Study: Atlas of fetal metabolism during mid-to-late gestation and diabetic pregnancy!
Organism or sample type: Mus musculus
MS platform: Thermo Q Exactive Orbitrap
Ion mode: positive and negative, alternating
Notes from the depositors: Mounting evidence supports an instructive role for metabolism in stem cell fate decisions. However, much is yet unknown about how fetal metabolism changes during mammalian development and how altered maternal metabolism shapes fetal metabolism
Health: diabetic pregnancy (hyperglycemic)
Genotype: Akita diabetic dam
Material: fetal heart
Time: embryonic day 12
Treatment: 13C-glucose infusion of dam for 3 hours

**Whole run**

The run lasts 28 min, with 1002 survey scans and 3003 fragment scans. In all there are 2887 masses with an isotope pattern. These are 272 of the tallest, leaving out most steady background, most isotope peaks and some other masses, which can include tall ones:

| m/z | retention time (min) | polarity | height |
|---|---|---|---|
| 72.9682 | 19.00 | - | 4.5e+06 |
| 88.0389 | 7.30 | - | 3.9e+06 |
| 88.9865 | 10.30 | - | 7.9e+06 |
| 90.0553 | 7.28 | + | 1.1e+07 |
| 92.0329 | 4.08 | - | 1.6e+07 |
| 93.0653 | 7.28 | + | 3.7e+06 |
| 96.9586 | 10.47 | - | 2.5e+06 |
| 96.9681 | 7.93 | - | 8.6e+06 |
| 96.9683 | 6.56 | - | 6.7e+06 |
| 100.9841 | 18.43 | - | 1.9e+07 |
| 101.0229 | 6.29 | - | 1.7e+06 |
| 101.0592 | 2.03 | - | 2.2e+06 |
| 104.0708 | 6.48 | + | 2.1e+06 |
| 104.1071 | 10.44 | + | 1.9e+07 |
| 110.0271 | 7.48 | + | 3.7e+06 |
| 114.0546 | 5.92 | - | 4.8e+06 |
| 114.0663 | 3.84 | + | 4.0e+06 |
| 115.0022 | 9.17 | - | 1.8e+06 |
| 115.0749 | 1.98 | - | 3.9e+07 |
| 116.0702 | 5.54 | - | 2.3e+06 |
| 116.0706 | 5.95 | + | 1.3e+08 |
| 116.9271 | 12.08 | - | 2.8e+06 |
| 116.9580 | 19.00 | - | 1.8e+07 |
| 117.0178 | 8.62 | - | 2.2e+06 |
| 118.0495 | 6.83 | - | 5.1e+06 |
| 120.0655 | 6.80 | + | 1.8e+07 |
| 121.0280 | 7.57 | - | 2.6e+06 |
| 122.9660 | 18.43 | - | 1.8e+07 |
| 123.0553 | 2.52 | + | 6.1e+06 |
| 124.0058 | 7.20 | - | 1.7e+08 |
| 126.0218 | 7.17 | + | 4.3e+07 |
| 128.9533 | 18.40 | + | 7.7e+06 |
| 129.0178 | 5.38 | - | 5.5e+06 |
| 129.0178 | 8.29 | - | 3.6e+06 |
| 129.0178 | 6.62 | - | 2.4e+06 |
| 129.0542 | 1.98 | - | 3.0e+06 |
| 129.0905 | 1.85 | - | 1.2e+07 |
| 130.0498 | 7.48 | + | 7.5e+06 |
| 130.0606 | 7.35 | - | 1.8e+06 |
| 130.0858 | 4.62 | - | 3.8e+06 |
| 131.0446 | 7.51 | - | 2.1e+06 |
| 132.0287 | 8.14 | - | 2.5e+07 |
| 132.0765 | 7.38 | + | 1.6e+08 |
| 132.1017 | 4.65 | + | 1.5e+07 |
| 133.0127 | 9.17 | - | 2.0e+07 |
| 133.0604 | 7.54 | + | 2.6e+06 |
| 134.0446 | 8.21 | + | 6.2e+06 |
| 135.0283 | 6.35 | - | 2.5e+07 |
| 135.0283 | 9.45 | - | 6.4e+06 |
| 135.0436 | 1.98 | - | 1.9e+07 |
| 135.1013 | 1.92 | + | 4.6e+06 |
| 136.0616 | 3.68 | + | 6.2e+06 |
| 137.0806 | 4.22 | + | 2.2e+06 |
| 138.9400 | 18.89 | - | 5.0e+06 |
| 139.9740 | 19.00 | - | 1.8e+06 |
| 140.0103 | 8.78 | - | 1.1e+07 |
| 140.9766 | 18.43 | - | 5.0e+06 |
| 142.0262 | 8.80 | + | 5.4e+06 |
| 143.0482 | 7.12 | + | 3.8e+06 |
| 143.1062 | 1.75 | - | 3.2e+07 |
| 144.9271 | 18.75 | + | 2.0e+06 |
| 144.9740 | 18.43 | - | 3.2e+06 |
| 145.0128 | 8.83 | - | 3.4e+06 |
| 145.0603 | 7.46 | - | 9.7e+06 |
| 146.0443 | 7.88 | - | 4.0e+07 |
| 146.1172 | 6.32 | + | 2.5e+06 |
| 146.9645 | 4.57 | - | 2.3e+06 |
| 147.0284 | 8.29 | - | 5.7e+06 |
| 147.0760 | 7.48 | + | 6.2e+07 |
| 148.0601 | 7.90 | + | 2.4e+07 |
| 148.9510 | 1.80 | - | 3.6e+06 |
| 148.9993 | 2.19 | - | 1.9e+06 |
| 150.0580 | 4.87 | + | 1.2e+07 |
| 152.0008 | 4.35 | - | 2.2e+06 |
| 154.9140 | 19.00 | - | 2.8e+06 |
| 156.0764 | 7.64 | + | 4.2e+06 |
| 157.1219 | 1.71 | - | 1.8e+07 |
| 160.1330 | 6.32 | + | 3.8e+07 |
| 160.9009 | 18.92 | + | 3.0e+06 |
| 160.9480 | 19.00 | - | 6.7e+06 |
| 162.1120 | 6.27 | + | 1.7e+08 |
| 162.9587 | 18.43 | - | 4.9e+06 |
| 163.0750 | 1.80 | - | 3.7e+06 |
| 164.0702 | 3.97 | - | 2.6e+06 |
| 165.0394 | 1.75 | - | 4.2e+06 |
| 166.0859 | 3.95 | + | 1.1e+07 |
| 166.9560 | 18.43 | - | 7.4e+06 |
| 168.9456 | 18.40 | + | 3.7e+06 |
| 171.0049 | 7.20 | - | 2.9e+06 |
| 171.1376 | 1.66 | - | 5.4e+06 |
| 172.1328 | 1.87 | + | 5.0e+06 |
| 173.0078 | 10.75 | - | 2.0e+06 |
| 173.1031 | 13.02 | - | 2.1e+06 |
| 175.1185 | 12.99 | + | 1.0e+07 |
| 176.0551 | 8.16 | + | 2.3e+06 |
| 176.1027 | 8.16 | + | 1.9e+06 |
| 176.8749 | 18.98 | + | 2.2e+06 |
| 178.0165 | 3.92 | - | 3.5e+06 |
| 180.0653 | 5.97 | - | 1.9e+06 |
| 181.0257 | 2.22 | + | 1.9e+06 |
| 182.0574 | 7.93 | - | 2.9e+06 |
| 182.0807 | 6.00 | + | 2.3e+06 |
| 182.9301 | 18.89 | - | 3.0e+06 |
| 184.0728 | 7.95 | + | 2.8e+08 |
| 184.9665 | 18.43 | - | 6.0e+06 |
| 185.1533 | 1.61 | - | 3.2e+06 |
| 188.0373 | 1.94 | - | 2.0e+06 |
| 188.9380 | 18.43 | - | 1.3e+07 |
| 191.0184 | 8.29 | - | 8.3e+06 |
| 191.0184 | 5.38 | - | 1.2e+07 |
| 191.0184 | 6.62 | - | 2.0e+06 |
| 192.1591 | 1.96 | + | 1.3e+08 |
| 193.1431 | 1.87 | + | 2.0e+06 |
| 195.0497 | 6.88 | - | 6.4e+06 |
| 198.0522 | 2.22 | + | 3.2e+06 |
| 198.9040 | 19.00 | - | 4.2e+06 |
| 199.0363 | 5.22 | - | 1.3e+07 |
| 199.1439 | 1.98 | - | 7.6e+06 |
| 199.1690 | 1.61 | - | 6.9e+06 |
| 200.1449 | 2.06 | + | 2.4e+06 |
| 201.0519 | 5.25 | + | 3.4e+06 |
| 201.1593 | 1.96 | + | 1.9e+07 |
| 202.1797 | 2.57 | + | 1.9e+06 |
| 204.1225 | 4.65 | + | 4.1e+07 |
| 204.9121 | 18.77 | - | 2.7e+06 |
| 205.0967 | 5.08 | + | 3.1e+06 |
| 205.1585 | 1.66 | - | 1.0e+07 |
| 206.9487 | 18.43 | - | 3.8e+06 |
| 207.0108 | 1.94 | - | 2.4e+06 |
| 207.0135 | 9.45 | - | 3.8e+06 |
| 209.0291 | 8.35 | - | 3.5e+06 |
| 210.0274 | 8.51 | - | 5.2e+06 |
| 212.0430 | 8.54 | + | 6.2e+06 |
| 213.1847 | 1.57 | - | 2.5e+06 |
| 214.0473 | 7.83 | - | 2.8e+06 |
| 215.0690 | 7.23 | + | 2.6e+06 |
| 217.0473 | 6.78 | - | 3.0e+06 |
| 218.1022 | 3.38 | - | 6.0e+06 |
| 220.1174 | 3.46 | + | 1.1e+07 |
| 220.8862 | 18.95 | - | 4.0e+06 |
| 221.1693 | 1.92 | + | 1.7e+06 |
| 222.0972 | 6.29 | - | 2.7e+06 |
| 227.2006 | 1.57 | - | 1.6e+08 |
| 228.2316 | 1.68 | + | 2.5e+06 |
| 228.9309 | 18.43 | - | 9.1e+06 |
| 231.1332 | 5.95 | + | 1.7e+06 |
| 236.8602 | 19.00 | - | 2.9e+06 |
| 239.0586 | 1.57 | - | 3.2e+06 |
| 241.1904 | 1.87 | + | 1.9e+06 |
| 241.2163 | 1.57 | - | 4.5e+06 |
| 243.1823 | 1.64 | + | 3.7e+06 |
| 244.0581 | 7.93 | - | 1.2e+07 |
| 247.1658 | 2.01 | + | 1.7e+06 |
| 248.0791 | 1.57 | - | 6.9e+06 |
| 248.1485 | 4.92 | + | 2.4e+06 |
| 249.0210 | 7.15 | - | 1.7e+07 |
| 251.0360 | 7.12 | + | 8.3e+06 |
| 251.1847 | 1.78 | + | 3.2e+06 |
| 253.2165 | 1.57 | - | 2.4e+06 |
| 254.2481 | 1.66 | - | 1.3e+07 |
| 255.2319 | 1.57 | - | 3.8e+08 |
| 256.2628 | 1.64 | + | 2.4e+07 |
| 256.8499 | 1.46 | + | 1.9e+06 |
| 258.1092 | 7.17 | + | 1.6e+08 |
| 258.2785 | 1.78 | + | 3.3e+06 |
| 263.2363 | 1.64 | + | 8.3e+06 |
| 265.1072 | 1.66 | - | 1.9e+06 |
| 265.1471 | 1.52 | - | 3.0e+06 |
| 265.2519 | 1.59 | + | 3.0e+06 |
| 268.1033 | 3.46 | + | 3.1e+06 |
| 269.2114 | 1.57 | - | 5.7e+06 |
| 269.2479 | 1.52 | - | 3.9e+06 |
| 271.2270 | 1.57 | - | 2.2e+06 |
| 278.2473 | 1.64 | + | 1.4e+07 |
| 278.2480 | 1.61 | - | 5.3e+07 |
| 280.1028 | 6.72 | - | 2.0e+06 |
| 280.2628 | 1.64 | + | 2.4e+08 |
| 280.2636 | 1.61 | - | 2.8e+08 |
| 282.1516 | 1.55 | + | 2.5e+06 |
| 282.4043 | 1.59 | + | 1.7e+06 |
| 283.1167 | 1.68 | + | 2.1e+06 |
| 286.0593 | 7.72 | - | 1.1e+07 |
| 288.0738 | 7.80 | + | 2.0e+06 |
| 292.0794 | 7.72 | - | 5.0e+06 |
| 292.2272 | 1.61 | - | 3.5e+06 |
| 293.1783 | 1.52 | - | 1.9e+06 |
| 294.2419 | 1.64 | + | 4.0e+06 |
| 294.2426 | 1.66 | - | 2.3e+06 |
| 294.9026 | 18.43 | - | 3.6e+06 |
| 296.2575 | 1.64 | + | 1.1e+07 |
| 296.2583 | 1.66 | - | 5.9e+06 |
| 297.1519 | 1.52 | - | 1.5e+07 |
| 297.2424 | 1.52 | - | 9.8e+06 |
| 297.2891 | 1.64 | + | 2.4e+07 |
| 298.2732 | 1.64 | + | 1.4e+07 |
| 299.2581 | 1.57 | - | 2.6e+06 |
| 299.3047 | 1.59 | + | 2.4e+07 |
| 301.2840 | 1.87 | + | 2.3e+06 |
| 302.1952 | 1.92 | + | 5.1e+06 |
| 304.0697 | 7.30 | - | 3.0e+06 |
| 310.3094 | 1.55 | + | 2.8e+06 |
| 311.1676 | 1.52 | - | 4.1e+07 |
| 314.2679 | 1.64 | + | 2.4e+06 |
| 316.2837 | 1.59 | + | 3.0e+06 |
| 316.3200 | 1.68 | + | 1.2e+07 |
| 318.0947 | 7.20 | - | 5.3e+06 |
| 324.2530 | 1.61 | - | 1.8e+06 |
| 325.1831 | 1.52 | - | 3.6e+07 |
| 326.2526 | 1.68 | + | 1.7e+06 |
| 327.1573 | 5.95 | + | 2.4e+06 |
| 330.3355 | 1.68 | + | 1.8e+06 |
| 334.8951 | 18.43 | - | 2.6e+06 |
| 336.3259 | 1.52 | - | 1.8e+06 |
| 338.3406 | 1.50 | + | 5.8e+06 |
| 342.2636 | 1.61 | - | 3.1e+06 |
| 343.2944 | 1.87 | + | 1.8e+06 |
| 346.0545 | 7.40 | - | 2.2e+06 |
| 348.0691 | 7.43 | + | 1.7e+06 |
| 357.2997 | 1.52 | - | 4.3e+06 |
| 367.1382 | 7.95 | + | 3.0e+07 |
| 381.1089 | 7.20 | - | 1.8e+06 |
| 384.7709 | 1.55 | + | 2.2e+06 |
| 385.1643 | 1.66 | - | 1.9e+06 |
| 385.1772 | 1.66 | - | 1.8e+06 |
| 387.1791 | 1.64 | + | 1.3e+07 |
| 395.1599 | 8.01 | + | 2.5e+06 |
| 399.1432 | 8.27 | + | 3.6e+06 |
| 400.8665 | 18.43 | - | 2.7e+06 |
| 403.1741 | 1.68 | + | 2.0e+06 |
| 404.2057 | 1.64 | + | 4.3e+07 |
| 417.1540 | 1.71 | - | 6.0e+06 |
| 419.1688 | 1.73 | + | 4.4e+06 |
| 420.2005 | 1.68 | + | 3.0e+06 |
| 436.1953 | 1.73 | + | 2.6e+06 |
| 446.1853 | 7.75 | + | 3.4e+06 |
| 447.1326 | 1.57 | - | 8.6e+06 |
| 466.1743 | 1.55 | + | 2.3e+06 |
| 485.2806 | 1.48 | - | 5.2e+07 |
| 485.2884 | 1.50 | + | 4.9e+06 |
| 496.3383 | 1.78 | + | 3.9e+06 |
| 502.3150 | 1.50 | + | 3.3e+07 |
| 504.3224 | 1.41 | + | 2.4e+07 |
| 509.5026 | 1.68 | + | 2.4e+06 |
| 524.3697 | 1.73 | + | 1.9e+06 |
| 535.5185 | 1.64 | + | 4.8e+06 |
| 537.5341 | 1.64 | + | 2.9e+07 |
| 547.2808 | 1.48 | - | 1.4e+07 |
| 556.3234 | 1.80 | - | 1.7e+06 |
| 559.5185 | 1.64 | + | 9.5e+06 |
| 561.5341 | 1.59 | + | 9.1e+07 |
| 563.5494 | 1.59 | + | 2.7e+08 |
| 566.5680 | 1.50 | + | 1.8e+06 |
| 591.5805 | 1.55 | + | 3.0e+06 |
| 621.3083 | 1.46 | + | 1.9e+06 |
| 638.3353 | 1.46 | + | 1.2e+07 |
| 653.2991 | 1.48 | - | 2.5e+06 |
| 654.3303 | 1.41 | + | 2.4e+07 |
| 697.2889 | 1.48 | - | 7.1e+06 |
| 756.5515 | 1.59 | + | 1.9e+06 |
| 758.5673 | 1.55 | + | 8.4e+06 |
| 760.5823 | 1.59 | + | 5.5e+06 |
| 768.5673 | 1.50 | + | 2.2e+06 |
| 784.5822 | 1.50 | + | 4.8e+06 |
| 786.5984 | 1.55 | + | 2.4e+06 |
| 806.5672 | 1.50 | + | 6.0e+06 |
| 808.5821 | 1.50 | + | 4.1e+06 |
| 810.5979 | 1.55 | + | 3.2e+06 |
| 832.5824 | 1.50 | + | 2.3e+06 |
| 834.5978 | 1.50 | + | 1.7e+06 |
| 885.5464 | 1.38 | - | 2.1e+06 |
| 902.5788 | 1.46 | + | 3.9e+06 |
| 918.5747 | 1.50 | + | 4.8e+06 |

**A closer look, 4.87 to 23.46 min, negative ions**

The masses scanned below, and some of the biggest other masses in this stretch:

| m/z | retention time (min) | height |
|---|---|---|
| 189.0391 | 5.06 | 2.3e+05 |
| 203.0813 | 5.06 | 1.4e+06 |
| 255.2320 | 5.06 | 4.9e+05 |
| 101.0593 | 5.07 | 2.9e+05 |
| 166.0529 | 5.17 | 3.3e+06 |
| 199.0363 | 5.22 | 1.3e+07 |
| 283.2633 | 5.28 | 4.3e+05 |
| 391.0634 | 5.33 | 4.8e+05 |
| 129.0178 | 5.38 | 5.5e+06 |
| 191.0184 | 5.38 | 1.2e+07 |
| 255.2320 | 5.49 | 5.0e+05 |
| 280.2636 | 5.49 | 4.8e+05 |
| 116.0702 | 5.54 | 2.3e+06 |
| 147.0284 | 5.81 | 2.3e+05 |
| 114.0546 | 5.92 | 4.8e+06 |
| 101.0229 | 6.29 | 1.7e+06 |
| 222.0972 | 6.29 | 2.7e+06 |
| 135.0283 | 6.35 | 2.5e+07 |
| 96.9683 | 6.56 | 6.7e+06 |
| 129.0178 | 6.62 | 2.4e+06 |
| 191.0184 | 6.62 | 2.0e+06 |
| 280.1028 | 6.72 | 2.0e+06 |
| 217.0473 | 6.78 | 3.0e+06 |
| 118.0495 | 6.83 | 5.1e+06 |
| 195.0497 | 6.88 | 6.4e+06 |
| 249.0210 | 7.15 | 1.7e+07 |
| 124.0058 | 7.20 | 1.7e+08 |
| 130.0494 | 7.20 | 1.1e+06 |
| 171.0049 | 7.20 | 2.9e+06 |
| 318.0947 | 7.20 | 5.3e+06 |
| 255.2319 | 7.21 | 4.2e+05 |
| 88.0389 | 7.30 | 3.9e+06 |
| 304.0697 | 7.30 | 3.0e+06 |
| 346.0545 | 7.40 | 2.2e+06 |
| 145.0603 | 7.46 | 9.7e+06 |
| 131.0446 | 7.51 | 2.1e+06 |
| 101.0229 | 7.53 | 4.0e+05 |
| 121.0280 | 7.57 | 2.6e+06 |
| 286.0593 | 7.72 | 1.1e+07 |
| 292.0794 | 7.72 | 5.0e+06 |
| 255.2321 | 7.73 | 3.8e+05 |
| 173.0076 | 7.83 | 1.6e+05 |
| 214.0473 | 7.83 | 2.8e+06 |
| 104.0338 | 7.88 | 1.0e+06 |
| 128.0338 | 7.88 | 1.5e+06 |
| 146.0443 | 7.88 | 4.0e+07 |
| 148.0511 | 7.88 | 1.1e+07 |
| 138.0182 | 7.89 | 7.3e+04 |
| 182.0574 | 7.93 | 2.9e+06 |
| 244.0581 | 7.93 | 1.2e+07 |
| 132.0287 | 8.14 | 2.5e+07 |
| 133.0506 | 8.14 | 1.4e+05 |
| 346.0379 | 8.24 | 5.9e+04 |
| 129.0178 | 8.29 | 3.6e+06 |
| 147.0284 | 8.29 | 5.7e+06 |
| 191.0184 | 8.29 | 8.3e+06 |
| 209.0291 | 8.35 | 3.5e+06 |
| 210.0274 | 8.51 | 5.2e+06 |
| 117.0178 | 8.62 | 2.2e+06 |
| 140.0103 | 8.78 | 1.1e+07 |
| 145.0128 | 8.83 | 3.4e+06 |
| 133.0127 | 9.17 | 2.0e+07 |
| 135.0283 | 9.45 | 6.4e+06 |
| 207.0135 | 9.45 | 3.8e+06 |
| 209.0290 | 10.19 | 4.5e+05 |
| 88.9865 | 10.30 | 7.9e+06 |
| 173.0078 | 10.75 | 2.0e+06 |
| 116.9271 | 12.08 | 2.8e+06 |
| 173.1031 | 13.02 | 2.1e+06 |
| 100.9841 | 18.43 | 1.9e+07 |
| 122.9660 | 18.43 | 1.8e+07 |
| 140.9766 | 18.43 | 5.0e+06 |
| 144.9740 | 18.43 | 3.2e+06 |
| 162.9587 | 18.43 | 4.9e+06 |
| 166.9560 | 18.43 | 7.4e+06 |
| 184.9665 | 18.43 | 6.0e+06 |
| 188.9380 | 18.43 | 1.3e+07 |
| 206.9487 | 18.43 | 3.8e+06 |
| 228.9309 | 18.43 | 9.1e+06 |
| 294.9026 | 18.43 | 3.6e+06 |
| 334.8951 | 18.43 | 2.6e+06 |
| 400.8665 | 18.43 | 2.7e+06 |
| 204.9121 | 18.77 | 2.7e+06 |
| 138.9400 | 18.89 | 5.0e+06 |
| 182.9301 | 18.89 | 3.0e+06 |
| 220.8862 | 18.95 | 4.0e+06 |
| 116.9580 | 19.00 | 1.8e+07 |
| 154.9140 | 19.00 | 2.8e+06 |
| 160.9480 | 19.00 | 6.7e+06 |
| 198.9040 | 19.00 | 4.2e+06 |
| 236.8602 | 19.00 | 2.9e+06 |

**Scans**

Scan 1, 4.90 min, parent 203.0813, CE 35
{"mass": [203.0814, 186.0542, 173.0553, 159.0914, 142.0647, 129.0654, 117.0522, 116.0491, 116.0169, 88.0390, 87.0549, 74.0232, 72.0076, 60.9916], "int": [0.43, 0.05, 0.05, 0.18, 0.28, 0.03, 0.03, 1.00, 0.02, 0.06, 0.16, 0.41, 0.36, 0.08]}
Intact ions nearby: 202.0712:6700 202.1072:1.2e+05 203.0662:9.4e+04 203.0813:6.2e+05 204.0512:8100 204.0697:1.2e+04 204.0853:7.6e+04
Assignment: Ion formula probably C11H11N2O2-. The call may need more than this one scan.

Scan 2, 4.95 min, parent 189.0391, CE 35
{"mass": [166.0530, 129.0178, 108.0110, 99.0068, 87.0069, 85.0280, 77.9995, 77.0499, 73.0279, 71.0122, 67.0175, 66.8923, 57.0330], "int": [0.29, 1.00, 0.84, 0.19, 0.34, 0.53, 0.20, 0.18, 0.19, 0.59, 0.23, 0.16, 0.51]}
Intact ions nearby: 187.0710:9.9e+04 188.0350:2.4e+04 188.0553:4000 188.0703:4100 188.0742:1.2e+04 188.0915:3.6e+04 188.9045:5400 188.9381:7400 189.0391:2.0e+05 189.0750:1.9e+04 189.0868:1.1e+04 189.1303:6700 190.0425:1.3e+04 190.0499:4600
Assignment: Ion formula probably C7H9O6-. Much of the strong signal is not assigned to this ion.

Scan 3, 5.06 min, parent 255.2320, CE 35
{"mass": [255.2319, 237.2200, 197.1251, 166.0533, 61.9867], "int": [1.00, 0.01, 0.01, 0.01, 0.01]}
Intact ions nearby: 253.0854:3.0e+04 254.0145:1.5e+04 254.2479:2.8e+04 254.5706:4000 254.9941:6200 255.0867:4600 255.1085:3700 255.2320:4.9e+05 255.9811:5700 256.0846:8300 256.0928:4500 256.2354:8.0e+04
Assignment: Ion formula probably C16H31O2-.

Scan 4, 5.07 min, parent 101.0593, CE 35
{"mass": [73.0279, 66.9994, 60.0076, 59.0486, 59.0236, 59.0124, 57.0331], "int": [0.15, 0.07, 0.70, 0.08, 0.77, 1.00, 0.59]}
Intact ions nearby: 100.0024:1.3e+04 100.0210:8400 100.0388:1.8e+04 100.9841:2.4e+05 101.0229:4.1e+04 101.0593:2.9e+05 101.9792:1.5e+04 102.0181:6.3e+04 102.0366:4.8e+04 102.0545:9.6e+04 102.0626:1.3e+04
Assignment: Neutral losses: C3H6 to 59.0124. The spectrum may be mixed.

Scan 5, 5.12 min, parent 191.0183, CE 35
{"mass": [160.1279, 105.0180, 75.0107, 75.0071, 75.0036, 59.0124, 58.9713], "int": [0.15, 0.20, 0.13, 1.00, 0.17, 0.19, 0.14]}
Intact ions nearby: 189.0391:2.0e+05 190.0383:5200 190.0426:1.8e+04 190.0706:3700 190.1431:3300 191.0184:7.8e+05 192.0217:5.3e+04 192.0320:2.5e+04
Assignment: Ion formula probably C6H7O7-. This scan alone may not settle the call. Much of the strong signal is not assigned to this ion.

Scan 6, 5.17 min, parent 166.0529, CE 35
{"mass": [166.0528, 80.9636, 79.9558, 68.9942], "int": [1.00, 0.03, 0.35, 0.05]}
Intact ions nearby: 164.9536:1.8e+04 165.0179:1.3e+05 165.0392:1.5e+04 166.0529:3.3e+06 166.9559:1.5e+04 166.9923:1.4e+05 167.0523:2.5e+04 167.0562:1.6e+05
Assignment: Reads as inorganic or metal-containing ion. This scan alone may not settle the call.

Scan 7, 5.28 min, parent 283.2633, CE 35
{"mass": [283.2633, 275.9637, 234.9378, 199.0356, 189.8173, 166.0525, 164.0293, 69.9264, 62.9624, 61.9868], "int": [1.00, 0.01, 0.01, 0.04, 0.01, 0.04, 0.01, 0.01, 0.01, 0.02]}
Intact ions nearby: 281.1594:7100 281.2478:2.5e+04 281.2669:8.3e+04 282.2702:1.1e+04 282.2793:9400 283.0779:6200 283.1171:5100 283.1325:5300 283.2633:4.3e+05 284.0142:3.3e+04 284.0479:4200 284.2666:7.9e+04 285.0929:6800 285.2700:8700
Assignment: Ion formula probably C18H35O2-.

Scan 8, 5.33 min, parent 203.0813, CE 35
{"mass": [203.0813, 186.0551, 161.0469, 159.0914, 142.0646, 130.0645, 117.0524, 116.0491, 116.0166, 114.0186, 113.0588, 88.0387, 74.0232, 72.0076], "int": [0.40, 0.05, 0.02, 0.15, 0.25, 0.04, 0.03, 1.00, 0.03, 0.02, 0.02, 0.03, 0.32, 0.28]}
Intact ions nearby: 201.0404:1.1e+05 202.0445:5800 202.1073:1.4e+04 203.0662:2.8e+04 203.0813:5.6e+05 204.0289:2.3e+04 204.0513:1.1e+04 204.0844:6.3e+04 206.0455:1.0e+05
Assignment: Ion formula probably C11H11N2O2-. The call may need more than this one scan.

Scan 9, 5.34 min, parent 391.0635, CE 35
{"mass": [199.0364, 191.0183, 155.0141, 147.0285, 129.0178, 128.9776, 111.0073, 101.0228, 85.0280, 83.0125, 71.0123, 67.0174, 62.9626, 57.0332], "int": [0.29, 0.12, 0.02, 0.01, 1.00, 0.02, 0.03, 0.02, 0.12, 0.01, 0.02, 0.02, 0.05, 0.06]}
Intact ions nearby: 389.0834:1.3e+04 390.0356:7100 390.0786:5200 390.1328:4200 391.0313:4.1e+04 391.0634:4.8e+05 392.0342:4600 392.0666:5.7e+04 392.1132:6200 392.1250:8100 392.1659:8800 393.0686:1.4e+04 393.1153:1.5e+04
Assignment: No annotation.

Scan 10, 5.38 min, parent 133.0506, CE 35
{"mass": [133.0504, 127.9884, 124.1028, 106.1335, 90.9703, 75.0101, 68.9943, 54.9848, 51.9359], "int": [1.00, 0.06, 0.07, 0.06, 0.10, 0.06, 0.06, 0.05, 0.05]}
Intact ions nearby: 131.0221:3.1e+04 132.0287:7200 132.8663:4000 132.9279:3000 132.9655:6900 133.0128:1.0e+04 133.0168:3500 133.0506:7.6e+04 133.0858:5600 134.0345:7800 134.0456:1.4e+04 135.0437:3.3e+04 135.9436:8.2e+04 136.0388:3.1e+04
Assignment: Ion formula C5H9O4-; adduct and structure open. This scan alone may not settle the call.

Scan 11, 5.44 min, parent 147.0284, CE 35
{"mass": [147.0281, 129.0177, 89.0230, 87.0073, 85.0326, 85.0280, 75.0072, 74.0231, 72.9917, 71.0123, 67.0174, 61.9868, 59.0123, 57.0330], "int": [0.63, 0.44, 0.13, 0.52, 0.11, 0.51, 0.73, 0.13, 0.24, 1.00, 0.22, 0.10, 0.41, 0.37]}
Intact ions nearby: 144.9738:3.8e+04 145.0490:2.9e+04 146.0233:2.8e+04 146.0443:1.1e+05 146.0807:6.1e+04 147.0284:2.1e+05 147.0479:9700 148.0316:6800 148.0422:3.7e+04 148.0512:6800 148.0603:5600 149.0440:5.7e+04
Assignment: Neutral losses: H2O to 129.0177, C2H4O2 to 87.0073.

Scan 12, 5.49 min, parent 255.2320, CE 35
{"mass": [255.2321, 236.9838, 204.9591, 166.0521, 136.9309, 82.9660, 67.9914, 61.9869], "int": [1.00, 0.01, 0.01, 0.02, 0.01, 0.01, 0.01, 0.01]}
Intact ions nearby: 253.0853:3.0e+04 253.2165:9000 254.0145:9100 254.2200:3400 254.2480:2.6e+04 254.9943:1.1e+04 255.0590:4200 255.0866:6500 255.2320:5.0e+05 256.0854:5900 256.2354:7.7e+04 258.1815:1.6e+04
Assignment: Ion formula C16H31O2-; adduct and structure open.

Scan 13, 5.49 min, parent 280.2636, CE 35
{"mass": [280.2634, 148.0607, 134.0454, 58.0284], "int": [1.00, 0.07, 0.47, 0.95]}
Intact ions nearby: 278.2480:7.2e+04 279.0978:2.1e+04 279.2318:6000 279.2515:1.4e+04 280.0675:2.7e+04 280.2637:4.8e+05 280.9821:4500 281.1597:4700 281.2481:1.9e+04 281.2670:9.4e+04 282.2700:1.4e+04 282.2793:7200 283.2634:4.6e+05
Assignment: Ion formula probably C18H34NO-. This scan alone may not settle the call.

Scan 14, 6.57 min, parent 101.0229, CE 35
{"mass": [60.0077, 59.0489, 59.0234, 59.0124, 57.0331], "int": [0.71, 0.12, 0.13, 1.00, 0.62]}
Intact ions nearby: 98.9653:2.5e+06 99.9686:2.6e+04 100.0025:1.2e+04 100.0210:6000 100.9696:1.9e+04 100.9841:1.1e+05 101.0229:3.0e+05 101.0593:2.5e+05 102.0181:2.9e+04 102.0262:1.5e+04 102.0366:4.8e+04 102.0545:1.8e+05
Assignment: Neutral losses: C2H2O to 59.0124, CO2 to 57.0331. The spectrum may be mixed.

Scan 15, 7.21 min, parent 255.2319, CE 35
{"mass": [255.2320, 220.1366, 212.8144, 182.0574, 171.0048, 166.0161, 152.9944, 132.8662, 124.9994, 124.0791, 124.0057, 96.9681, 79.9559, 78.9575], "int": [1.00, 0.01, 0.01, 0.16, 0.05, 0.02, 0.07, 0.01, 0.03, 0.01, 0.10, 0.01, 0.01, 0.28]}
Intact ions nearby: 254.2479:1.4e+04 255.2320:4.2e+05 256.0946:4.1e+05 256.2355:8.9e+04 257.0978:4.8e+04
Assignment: Ion formula C16H31O2-; adduct and structure open. This scan alone may not settle the call.

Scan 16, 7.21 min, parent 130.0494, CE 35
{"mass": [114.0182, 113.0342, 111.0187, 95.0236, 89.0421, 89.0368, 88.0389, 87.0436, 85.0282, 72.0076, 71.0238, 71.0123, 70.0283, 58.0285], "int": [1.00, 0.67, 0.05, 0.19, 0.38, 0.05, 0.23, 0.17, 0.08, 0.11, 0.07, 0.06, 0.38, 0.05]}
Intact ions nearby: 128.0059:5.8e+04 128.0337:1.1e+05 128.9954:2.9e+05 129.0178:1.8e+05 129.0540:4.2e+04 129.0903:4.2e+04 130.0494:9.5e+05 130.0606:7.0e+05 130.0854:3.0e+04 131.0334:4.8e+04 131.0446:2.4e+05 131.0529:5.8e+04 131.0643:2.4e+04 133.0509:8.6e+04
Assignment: Neutral losses: C2H2O to 88.0389, HNCO to 87.0436, C2H4O2 to 70.0283.

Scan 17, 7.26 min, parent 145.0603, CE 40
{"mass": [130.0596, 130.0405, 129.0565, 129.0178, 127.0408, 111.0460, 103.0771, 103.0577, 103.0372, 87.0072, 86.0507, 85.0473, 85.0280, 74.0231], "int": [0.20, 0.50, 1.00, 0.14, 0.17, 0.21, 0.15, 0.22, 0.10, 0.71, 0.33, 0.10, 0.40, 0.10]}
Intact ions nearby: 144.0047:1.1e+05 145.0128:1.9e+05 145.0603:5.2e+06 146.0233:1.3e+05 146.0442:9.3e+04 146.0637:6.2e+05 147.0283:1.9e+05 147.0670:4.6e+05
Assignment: No confident match or formula.

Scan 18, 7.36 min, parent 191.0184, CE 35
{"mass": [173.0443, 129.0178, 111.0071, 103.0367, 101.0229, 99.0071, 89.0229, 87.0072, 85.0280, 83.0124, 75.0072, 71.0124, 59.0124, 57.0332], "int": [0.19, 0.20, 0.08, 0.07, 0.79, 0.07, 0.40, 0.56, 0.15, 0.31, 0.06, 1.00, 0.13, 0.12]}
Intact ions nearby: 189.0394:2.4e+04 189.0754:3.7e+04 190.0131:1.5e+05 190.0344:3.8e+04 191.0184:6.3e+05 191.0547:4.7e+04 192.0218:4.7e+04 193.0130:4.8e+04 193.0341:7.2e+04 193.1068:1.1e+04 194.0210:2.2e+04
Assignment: Ion formula C6H7O7-; adduct and structure open.

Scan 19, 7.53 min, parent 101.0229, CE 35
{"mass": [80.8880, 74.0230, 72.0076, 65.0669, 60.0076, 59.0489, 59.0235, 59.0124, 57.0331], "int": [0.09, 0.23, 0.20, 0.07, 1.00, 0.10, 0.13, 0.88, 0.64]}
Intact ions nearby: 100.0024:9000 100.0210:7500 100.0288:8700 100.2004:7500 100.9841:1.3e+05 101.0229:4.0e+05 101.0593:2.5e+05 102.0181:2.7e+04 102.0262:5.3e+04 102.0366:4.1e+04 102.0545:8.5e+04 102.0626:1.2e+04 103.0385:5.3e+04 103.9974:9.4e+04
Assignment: Neutral losses: C2H2O to 59.0124, CO2 to 57.0331.

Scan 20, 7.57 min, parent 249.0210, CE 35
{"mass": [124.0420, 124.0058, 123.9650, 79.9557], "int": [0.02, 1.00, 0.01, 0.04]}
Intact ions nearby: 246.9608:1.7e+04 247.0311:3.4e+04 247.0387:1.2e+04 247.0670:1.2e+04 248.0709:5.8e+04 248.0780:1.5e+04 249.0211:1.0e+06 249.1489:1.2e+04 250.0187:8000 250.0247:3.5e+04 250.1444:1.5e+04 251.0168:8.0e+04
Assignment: Ion formula probably C4H13N2O6S2-. Much of the strong signal is not assigned to this ion.

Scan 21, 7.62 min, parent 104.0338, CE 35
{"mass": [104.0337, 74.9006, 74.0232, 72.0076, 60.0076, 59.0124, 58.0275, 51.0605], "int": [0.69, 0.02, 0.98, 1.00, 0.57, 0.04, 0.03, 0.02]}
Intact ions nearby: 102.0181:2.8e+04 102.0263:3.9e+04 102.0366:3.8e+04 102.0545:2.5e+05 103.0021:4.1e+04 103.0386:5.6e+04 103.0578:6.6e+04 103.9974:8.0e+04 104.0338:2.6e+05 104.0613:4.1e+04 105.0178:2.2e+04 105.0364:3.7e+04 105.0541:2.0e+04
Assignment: Neutral losses: CH2O to 74.0232, CH4O to 72.0076.

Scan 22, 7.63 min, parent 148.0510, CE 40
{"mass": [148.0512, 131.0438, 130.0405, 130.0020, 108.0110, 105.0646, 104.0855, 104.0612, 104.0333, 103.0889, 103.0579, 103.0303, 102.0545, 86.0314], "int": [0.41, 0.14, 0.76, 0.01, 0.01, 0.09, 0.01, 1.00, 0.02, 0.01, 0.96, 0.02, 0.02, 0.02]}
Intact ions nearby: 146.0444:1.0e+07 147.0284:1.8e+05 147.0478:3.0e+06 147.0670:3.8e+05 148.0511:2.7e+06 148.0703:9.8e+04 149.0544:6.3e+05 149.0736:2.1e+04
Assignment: Neutral losses: H2O to 130.0405, CO2 to 104.0612. Fragments with one fitting formula: 130.0405 C7H4N3-.

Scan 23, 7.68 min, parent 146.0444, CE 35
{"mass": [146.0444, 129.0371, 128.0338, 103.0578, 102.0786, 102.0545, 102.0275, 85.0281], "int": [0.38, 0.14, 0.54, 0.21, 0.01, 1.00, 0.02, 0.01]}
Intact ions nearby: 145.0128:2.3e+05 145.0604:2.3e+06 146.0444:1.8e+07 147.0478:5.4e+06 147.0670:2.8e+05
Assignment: Neutral losses: H2O to 128.0338, CO2 to 102.0545.

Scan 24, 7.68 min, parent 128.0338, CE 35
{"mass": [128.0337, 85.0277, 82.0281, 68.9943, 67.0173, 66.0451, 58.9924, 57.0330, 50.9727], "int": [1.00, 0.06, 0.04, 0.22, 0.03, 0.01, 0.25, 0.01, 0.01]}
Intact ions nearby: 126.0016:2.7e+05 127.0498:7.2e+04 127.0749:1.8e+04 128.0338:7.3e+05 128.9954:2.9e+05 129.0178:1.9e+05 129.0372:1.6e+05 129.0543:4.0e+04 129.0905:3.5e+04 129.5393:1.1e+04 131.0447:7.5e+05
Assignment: Neutral losses: HNCO to 85.0277, CH2O2 to 82.0281.

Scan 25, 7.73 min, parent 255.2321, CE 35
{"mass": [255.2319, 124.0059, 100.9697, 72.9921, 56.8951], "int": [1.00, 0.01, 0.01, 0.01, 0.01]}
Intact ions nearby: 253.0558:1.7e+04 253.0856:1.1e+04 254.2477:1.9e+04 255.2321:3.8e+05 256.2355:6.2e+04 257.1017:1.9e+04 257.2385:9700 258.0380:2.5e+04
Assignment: Ion formula C16H31O2-; adduct and structure open.

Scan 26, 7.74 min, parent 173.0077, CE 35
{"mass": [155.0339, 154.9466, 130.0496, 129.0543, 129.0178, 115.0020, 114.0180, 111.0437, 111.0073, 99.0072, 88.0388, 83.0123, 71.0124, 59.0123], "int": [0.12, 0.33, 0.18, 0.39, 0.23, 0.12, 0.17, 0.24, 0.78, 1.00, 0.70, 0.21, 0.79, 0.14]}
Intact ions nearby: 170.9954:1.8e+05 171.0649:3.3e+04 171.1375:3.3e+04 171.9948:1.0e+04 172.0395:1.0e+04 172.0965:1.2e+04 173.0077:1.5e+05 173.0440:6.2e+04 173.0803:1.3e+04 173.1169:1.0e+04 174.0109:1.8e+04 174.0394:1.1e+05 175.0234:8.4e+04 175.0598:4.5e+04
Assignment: Likely formula C6H6O6 ([M-H]-, ion C6H5O6-). Much of the strong signal is not assigned to this ion.

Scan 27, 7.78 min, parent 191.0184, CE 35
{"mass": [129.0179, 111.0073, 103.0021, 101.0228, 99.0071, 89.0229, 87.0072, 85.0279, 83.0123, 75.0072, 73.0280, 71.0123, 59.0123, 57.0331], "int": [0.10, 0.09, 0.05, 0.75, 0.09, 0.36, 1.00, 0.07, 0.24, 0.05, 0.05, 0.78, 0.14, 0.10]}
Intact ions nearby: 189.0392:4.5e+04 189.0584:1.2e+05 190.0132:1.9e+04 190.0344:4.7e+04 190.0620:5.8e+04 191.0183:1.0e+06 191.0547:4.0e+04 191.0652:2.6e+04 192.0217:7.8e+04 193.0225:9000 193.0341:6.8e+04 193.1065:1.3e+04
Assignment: Ion formula C6H7O7-; adduct and structure open. Much of the strong signal is not assigned to this ion.

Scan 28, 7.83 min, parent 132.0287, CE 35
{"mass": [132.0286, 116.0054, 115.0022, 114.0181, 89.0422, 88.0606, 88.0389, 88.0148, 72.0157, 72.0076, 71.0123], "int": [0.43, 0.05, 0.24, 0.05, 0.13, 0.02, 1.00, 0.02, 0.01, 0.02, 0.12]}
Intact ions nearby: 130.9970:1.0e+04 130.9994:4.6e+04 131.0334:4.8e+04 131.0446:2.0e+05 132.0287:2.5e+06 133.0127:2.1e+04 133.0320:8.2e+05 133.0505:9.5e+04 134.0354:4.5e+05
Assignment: Neutral losses: NH3 to 115.0022, CO2 to 88.0389.

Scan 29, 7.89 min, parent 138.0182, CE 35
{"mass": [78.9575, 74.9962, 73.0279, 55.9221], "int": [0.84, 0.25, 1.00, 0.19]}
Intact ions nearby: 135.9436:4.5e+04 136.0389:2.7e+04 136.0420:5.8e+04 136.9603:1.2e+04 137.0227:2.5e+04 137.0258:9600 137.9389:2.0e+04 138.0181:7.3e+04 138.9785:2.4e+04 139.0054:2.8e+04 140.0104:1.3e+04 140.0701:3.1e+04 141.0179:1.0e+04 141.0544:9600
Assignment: Reads as inorganic or metal-containing ion. This scan alone may not settle the call.

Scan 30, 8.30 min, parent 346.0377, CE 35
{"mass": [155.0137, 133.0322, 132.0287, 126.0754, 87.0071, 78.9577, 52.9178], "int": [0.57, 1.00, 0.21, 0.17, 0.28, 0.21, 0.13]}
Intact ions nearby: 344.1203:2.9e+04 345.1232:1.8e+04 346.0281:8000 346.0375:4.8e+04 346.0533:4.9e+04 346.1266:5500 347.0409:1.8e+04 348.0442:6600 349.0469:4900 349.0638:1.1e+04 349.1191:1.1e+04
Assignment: No annotation. The spectrum may be mixed.

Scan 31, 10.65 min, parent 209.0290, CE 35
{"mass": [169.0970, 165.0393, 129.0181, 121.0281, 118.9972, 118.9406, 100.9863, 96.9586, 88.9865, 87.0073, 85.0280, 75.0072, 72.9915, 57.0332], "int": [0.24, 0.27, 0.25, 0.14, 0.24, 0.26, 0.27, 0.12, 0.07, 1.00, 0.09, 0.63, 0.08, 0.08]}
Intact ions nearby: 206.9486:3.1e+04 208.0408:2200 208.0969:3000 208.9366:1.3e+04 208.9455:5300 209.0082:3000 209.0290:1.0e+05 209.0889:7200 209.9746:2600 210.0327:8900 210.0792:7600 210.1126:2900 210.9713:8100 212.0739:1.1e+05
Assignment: Likely formula C6H10O8 ([M-H]-, ion C6H9O8-). Much of the strong signal is not assigned to this ion.

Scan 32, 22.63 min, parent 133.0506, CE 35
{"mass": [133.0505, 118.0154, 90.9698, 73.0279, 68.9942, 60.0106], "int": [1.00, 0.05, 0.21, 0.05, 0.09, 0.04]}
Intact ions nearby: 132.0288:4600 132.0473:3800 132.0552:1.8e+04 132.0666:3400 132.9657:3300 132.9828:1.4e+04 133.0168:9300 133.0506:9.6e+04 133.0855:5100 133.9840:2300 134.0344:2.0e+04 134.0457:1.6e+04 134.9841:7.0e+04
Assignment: Ion formula probably C5H9O4-. This scan alone may not settle the call.

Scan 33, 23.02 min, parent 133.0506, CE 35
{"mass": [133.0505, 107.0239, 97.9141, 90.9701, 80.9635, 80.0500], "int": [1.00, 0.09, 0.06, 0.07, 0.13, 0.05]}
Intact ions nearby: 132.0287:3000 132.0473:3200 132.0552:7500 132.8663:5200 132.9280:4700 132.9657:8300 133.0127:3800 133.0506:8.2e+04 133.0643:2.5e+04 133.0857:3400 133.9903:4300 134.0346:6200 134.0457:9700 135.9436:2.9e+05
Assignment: Ion formula probably C5H9O4-.

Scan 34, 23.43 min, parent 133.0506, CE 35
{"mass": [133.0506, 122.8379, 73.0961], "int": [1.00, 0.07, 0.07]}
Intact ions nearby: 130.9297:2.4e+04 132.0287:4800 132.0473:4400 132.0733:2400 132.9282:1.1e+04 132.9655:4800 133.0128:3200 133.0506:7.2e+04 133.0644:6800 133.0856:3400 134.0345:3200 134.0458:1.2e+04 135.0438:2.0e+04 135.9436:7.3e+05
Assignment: Ion formula probably C5H9O4-. This scan alone may not settle the call.

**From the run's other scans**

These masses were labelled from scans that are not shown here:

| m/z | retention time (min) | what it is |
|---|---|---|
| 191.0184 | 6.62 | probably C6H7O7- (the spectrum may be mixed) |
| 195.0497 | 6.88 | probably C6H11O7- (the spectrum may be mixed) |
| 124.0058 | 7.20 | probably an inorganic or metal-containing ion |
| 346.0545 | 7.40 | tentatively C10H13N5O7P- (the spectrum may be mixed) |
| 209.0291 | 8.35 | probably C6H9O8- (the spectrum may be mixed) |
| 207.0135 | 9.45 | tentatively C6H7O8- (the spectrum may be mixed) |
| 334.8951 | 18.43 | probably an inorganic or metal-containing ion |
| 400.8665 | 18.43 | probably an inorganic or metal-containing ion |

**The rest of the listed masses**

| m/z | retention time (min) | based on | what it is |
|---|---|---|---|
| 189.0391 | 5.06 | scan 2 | tentatively C7H9O6- (the spectrum may be mixed) |
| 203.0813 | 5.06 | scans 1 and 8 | tentatively C11H11N2O2- |
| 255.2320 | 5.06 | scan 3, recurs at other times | tentatively C16H31O2- (perhaps background, or a peak's tail) |
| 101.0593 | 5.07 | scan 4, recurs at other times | not assigned (perhaps background, or a peak's tail) |
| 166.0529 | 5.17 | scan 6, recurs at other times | probably an inorganic or metal-containing ion (perhaps background, or a peak's tail) |
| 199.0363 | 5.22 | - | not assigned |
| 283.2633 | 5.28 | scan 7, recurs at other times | tentatively C18H35O2- (perhaps background, or a peak's tail) |
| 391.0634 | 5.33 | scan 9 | not assigned |
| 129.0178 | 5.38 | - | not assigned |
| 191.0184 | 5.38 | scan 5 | tentatively C6H7O7- (the spectrum may be mixed) |
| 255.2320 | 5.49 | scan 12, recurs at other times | probably C16H31O2- (perhaps background, or a peak's tail) |
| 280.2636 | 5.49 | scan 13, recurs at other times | tentatively C18H34NO- (perhaps background, or a peak's tail) |
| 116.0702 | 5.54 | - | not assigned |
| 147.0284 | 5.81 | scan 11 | not assigned |
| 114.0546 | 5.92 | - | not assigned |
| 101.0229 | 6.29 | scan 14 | not assigned |
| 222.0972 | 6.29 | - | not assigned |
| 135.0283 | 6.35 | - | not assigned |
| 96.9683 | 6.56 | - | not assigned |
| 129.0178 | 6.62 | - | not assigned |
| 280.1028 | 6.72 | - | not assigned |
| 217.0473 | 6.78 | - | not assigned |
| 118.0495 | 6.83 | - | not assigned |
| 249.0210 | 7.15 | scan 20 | tentatively C4H13N2O6S2- (the spectrum may be mixed) |
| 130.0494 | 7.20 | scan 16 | not assigned |
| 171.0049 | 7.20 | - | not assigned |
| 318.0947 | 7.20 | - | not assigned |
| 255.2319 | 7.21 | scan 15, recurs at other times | probably C16H31O2- (perhaps background, or a peak's tail) |
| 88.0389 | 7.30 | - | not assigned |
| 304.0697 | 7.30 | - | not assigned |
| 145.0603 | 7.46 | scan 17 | not assigned |
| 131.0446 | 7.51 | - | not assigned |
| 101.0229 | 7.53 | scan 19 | not assigned |
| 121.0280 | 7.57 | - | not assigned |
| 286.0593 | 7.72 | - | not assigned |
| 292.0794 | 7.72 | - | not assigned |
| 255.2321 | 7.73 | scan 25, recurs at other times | probably C16H31O2- (perhaps background, or a peak's tail) |
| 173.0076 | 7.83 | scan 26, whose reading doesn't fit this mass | not assigned |
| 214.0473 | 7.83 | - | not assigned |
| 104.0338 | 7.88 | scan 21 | not assigned |
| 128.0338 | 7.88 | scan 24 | not assigned |
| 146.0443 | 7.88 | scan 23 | not assigned |
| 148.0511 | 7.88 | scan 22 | not assigned |
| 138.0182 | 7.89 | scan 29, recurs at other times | probably an inorganic or metal-containing ion (perhaps background, or a peak's tail) |
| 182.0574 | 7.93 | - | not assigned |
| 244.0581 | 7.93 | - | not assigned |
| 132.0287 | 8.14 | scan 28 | not assigned |
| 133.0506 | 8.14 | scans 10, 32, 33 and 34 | probably C5H9O4- |
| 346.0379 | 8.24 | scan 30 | not assigned |
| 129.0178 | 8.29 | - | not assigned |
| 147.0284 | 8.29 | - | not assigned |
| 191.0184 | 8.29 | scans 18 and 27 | probably C6H7O7- |
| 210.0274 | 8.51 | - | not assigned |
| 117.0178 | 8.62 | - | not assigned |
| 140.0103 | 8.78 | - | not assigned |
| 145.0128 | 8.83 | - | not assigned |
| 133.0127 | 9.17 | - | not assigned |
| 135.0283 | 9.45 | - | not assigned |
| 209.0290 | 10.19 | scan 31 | probably C6H10O8 [M-H]- (the spectrum may be mixed) |
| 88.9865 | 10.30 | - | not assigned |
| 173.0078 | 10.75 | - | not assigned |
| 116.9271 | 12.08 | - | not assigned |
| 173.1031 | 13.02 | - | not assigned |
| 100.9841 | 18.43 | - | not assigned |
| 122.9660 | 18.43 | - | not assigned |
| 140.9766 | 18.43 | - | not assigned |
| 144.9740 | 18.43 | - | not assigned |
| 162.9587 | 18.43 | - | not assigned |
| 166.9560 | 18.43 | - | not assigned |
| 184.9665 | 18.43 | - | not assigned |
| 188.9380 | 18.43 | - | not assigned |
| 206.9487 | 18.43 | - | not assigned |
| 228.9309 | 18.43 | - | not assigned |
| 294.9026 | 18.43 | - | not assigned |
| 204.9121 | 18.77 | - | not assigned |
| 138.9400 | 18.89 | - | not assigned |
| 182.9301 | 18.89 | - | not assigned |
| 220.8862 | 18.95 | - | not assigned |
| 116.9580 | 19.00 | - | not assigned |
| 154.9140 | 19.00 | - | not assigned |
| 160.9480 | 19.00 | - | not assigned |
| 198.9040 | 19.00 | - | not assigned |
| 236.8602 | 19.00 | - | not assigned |